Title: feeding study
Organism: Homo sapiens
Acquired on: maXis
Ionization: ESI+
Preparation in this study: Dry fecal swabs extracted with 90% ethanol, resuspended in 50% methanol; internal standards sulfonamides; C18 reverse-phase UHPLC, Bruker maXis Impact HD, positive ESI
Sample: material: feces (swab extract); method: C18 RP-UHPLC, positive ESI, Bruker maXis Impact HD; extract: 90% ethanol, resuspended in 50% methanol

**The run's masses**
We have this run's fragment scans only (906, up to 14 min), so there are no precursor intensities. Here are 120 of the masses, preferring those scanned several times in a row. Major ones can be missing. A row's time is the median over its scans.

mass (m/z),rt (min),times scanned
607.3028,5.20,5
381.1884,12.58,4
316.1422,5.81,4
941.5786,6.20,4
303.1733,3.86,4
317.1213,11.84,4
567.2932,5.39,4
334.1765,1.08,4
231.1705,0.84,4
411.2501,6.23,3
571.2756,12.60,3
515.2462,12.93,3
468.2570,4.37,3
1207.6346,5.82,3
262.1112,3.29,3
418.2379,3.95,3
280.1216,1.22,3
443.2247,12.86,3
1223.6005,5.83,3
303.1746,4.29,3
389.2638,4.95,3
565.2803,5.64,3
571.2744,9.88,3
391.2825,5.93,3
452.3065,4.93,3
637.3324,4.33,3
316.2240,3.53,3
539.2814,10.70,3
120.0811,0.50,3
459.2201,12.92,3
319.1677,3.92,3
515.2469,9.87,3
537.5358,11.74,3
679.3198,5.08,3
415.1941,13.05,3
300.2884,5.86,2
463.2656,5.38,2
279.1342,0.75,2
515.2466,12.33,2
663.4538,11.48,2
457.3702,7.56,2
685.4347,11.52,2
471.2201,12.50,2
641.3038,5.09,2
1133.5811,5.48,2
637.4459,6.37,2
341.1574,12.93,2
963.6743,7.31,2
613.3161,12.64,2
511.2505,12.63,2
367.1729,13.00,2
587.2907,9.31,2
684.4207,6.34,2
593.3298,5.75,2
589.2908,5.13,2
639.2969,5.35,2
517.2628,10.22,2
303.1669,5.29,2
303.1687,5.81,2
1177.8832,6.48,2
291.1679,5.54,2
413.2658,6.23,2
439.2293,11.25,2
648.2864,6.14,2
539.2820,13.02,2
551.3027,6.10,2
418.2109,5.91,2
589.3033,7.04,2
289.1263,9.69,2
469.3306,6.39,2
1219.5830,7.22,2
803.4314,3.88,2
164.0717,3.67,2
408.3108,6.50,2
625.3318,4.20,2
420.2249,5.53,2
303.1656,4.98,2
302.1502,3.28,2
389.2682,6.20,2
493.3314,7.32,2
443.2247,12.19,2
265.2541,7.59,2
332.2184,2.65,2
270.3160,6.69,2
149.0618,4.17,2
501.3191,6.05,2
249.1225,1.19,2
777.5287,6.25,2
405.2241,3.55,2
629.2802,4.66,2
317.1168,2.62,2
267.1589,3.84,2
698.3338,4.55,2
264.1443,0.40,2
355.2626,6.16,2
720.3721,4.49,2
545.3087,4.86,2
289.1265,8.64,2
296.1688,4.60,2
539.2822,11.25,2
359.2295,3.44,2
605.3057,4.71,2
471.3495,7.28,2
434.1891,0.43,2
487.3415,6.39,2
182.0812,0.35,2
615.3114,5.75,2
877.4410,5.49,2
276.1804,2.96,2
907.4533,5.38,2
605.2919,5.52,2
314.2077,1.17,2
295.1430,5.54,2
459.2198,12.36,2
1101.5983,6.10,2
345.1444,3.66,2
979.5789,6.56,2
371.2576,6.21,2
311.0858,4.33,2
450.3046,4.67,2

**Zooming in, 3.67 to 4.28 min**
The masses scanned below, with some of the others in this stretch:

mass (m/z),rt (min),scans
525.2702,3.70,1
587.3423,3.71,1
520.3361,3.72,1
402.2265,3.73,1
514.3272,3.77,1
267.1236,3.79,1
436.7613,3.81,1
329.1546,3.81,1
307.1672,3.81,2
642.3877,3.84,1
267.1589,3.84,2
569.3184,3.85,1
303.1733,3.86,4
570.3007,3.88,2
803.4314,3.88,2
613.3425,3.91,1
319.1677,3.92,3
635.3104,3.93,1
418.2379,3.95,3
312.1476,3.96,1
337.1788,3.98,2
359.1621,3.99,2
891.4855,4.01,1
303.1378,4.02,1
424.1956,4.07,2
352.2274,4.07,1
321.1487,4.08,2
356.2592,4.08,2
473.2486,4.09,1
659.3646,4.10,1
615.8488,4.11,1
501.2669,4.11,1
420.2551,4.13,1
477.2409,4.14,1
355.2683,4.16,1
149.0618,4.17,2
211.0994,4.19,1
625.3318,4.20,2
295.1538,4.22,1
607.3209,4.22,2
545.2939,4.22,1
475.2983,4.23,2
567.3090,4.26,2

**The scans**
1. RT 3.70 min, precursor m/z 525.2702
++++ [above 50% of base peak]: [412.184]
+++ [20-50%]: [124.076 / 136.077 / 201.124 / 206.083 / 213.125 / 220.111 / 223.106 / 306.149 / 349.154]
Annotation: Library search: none. No confident formula.

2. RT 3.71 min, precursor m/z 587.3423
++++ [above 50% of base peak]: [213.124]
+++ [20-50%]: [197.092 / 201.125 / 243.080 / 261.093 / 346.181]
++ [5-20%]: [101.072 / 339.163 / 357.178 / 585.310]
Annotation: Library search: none. No confident formula. Low-mass fragments fit 101.072 C4H9N2O+.

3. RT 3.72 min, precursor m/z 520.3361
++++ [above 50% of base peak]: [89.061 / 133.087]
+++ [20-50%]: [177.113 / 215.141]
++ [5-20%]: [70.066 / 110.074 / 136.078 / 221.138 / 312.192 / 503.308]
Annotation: [M+NH4]+ of C22H46O12, probably undecaethylene glycol, OCCOCCOCCOCCOCCOCCOCCOCCOCCOCCOCCO.
Candidates for C22H46O12 [M+NH4]+, with the chance of each:
  undecaethylene glycol, OCCOCCOCCOCCOCCOCCOCCOCCOCCOCCOCCO 0.85
  CCOC(O)COCCOCCOCCOCCOCCOCCOCCOCCOCCO 0.05
  other 0.10
Peak assignments:
  503.308: C22H47O12+ loss of NH3
  221.138: C10H21O5+ (piece *CCOCCOCCOCCOCCO)
  177.113: C8H17O4+ (piece *CCOCCOCCOCCO)
  133.087: C6H13O3+ (piece *CCOCCOCCO)
  89.061: C4H9O2+ (piece *CCOCCO)

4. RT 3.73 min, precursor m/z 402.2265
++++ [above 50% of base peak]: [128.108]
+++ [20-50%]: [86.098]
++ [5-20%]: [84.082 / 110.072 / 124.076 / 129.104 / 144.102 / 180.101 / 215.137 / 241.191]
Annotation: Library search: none. No confident formula. Low-mass fragments fit 129.104 C6H13N2O+, 86.098 C5H12N+, 84.082 C5H10N+.

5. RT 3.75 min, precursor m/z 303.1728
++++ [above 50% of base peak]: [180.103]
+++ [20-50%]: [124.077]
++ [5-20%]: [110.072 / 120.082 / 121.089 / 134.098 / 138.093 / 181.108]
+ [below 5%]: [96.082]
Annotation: Ion formula probably C17H23N2O3+.
Peak assignments:
  180.103: C10H14NO2+
  138.093: C8H12NO+
  134.098: C9H12N+
  124.077: C7H10NO+
  120.082: C8H10N+
  96.082: C6H10N+

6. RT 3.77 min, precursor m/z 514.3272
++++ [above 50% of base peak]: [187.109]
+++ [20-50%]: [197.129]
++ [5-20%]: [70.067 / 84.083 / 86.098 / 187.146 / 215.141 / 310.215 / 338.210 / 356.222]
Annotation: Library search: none. No confident formula. Low-mass fragments fit 86.098 C5H12N+.

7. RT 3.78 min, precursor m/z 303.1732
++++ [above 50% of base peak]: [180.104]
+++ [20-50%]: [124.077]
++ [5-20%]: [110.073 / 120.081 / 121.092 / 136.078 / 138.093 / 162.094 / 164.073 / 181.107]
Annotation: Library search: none. Candidate ion formulas, none certain: C14H27N2O3S+ 0.13.

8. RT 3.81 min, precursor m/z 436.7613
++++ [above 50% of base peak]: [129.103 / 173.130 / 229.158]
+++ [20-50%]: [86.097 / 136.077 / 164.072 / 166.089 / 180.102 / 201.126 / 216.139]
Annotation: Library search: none. No confident formula. Low-mass fragments fit 86.097 C5H12N+.

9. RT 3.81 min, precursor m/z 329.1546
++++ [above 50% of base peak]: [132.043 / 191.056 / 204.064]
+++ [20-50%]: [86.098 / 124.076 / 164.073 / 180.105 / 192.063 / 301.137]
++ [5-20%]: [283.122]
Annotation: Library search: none. No confident formula. Low-mass fragments fit 86.098 C5H12N+.

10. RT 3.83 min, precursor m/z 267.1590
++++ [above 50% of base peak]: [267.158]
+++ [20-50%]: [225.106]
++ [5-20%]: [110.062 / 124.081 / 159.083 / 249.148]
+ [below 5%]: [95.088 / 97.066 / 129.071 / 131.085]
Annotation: Composition C15H23O4+; not identified further. A better scan would help confirm this.

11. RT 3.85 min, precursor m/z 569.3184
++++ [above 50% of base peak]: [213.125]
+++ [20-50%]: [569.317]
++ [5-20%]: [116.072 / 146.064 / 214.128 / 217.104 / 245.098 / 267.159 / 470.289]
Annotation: [M+Na]+ of C24H50O13, probably dodecaethylene glycol, OCCOCCOCCOCCOCCOCCOCCOCCOCCOCCOCCOCCO. Another ion of the same compound would help confirm this.

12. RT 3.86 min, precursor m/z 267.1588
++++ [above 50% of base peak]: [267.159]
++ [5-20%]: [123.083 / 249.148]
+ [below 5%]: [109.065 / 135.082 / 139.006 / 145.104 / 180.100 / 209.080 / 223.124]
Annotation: C15H23O4+; most likely C15H22O4 as [M+H]+. No structure assigned.

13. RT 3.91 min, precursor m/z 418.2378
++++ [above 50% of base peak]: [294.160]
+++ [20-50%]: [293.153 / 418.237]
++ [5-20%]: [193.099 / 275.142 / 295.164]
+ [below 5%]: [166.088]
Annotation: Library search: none. Candidate ion formulas, none certain: C20H37NO6P+ 0.17.

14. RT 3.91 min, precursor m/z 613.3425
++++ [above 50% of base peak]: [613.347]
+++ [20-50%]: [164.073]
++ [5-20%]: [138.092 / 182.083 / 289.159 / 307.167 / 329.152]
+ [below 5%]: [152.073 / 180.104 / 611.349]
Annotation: Composition C26H54NaO14+; not identified further. Another ion of the same compound would help confirm this.

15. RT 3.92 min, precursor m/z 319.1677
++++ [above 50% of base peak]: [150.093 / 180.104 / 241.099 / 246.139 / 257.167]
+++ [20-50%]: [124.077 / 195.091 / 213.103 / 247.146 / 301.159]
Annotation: Ion formula probably C17H23N2O4+.
Peak assignments:
  257.167: C16H21N2O+ loss of CH2O3
  247.146: C14H19N2O2+ loss of C3H4O2
  241.099: C14H13N2O2+
  213.103: C13H13N2O+
  180.104: C10H14NO2+
  150.093: C9H12NO+
  124.077: C7H10NO+

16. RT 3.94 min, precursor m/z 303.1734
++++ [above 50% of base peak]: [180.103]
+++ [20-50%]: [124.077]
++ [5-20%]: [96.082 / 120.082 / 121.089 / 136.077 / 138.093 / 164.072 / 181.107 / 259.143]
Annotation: Ion formula probably C17H23N2O3+.
Peak assignments:
  259.143: C15H19N2O2+ loss of C2H4O
  180.103: C10H14NO2+
  164.072: C9H10NO2+
  138.093: C8H12NO+
  136.077: C8H10NO+
  124.077: C7H10NO+
  120.082: C8H10N+
  96.082: C6H10N+

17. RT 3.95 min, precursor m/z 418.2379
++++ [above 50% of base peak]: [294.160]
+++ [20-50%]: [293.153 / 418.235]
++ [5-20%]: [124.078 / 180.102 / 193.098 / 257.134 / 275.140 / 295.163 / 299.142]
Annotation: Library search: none. No confident formula. Low-mass fragments fit 124.078 C7H10NO+.

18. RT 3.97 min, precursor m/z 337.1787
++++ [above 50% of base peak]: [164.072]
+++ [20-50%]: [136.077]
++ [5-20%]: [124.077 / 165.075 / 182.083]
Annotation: Ion formula probably C17H25N2O5+. A better scan would help confirm this.
Peak assignments:
  182.083: C9H12NO3+
  164.072: C9H10NO2+
  136.077: C8H10NO+
  124.077: C7H10NO+

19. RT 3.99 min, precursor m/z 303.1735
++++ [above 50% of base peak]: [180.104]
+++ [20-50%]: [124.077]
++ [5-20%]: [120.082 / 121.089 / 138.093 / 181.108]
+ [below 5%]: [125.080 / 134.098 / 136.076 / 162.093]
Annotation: Ion formula probably C17H23N2O3+.
Peak assignments:
  180.104: C10H14NO2+
  162.093: C10H12NO+
  138.093: C8H12NO+
  136.076: C8H10NO+
  134.098: C9H12N+
  124.077: C7H10NO+
  120.082: C8H10N+

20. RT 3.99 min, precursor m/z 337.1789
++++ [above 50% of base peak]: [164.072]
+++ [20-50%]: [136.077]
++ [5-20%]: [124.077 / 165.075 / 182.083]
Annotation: Ion formula probably C17H25N2O5+. A better scan would help confirm this.
Peak assignments:
  182.083: C9H12NO3+
  164.072: C9H10NO2+
  136.077: C8H10NO+
  124.077: C7H10NO+

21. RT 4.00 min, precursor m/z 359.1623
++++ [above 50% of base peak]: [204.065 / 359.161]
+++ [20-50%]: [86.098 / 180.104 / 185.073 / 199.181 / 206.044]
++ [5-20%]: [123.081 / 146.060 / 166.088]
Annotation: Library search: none. No confident formula. Low-mass fragments fit 86.098 C5H12N+.

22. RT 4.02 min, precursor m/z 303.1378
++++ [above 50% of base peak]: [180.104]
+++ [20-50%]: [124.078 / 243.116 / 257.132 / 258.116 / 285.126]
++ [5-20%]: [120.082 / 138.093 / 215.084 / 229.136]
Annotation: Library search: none. Candidate ion formulas, none certain: C13H23N2O4S+ 0.59. Top candidate: [M+H]+ of C13H22N2O4S. Assuming C13H23N2O4S+: peaks explained: 285.126 C13H21N2O3S+, 258.116 C12H20NO3S+, 257.132 C12H21N2O2S+, 243.116 C11H19N2O2S+, 229.136 C11H21N2OS+, 215.084 C9H15N2O2S+, 138.093 C8H12NO+, 124.078 C7H10NO+, 120.082 C8H10N+. Precursor loses H2O to 285.126, CH3NO to 258.116, CH2O2 to 257.132, C2H4O2 to 243.116.

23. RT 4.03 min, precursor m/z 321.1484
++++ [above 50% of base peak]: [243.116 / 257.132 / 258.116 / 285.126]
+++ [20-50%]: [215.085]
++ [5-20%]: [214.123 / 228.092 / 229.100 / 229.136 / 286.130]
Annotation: Ion formula probably C16H21N2O5+. The call may need more than this one scan.
Peak assignments:
  285.126: C16H17N2O3+ loss of 2 H2O
  257.132: C15H17N2O2+ loss of CH2O2 + H2O
  243.116: C14H15N2O2+ loss of C2H6O3
  229.136: C14H17N2O+ loss of C2H4O4
  229.100: C13H13N2O2+ loss of C3H8O3
  214.123: C14H16NO+

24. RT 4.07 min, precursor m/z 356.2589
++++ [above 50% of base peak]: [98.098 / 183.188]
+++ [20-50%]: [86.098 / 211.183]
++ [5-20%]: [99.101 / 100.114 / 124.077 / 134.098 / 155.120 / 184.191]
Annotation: Ion formula probably C18H34N3O4+.
Peak assignments:
  211.183: C12H23N2O+
  183.188: C11H23N2+
  134.098: C9H12N+
  124.077: C7H10NO+
  98.098: C6H12N+
  86.098: C5H12N+

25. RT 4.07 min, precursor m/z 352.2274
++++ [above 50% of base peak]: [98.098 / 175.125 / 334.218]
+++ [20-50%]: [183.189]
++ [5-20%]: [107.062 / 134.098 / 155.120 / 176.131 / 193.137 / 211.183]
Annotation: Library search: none. Candidate ion formulas, none certain: C16H35NO5P+ 0.51. Top candidate: [M+H]+ of C16H34NO5P. Assuming C16H35NO5P+: peaks explained: 334.218 C16H33NO4P+, 134.098 C9H12N+, 98.098 C6H12N+. Precursor loses H2O to 334.218.

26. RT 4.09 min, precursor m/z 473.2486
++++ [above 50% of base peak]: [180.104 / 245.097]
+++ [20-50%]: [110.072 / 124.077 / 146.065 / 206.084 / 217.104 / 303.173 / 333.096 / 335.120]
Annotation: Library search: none. No confident formula. Low-mass fragments fit 124.077 C7H10NO+.

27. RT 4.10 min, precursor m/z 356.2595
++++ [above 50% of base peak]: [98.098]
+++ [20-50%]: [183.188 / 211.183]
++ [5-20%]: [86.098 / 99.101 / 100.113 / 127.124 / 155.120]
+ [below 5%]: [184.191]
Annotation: Ion formula probably C18H34N3O4+.
Peak assignments:
  211.183: C12H23N2O+
  127.124: C7H15N2+
  100.113: C6H14N+
  98.098: C6H12N+
  86.098: C5H12N+

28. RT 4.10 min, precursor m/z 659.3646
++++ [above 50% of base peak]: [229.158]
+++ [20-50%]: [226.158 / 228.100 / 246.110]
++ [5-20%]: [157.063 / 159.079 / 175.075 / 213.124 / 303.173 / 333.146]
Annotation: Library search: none. No confident formula.

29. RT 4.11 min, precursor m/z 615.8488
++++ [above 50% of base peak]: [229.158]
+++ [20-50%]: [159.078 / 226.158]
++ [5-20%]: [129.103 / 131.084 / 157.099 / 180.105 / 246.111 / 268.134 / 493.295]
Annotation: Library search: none. No confident formula.

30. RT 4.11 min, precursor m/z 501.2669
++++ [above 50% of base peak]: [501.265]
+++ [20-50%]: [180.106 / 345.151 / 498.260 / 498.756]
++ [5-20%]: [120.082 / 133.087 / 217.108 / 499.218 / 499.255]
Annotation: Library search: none. No confident formula.

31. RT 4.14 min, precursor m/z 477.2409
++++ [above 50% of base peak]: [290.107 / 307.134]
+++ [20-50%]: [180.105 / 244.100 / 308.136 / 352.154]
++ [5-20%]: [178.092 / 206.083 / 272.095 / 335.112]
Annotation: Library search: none. Candidate ion formulas, none certain: C25H37N2O5S+ 0.09.

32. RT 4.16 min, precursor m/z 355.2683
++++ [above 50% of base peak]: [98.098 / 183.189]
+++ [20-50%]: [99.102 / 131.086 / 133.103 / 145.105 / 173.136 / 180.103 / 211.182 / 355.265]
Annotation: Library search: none. No confident formula. Low-mass fragments fit 98.098 C6H12N+.

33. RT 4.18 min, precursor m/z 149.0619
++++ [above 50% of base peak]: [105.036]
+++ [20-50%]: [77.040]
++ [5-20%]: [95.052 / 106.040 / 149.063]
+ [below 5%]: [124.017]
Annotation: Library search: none. Candidate ion formulas, none certain: C6H13O2S+ 0.11.

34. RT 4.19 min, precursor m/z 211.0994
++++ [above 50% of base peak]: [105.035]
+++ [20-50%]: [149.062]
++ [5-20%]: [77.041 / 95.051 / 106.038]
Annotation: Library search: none. Candidate ion formulas, none certain: C8H19O4S+ 0.33.

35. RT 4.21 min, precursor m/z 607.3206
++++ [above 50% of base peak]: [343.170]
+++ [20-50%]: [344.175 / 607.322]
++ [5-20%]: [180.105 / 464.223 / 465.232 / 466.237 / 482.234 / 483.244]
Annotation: C33H43N4O7+; most likely C33H42N4O7 as [M+H]+. No structure assigned.
Peak assignments:
  343.170: C24H23O2+

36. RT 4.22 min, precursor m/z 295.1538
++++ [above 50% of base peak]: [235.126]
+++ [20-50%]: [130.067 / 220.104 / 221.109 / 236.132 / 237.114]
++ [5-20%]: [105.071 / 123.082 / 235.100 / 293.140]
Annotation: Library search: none. Candidate ion formulas, none certain: C16H24ClN2O+ 0.09.

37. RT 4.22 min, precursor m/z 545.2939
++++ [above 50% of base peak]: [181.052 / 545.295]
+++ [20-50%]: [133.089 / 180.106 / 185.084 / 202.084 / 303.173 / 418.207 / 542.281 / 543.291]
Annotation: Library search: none. No confident formula.

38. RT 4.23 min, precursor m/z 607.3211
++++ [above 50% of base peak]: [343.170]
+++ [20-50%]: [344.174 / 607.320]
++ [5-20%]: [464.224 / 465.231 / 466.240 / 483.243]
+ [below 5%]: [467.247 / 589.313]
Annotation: C33H43N4O7+; most likely C33H42N4O7 as [M+H]+. No structure assigned.
Peak assignments:
  607.320: C33H43N4O7+ (precursor)
  483.243: C28H35O7+
  466.240: C31H32NO3+
  464.224: C31H30NO3+
  343.170: C24H23O2+

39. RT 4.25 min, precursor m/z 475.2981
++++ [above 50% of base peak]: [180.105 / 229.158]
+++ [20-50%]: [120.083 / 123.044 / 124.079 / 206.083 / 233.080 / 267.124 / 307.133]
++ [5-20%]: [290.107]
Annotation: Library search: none. No confident formula.

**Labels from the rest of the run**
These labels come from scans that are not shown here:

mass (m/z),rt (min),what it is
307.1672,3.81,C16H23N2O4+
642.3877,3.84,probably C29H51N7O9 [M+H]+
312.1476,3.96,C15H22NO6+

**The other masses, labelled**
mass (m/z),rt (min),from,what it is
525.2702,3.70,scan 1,no label
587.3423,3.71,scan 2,no label
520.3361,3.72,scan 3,"likely undecaethylene glycol, C22H46O12 [M+NH4]+, usually a lab contaminant"
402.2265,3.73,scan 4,no label
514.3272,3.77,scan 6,no label
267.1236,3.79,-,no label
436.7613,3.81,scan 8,no label
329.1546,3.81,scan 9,no label
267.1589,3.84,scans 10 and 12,probably C15H22O4 [M+H]+
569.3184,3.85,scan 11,"likely dodecaethylene glycol, C24H50O13 [M+Na]+, usually a lab contaminant"
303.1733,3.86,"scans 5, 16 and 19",tentatively C17H23N2O3+
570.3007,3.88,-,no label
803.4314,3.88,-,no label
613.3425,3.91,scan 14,probably C26H54NaO14+
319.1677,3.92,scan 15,tentatively C17H23N2O4+
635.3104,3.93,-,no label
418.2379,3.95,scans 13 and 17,no label
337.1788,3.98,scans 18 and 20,tentatively C17H25N2O5+
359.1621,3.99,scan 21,no label
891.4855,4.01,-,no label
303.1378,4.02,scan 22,no label
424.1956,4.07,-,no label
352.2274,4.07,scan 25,no label
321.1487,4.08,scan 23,tentatively C16H21N2O5+
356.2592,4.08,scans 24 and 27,tentatively C18H34N3O4+
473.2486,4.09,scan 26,no label
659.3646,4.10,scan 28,no label
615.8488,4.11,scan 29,no label
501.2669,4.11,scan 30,no label
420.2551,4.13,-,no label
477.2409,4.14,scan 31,no label
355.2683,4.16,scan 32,no label
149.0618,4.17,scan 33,no label
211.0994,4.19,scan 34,no label
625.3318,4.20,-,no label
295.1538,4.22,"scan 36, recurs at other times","no label (perhaps background, or a peak's tail)"
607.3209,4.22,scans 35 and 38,probably C33H42N4O7 [M+H]+
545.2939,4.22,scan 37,no label
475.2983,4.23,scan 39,no label
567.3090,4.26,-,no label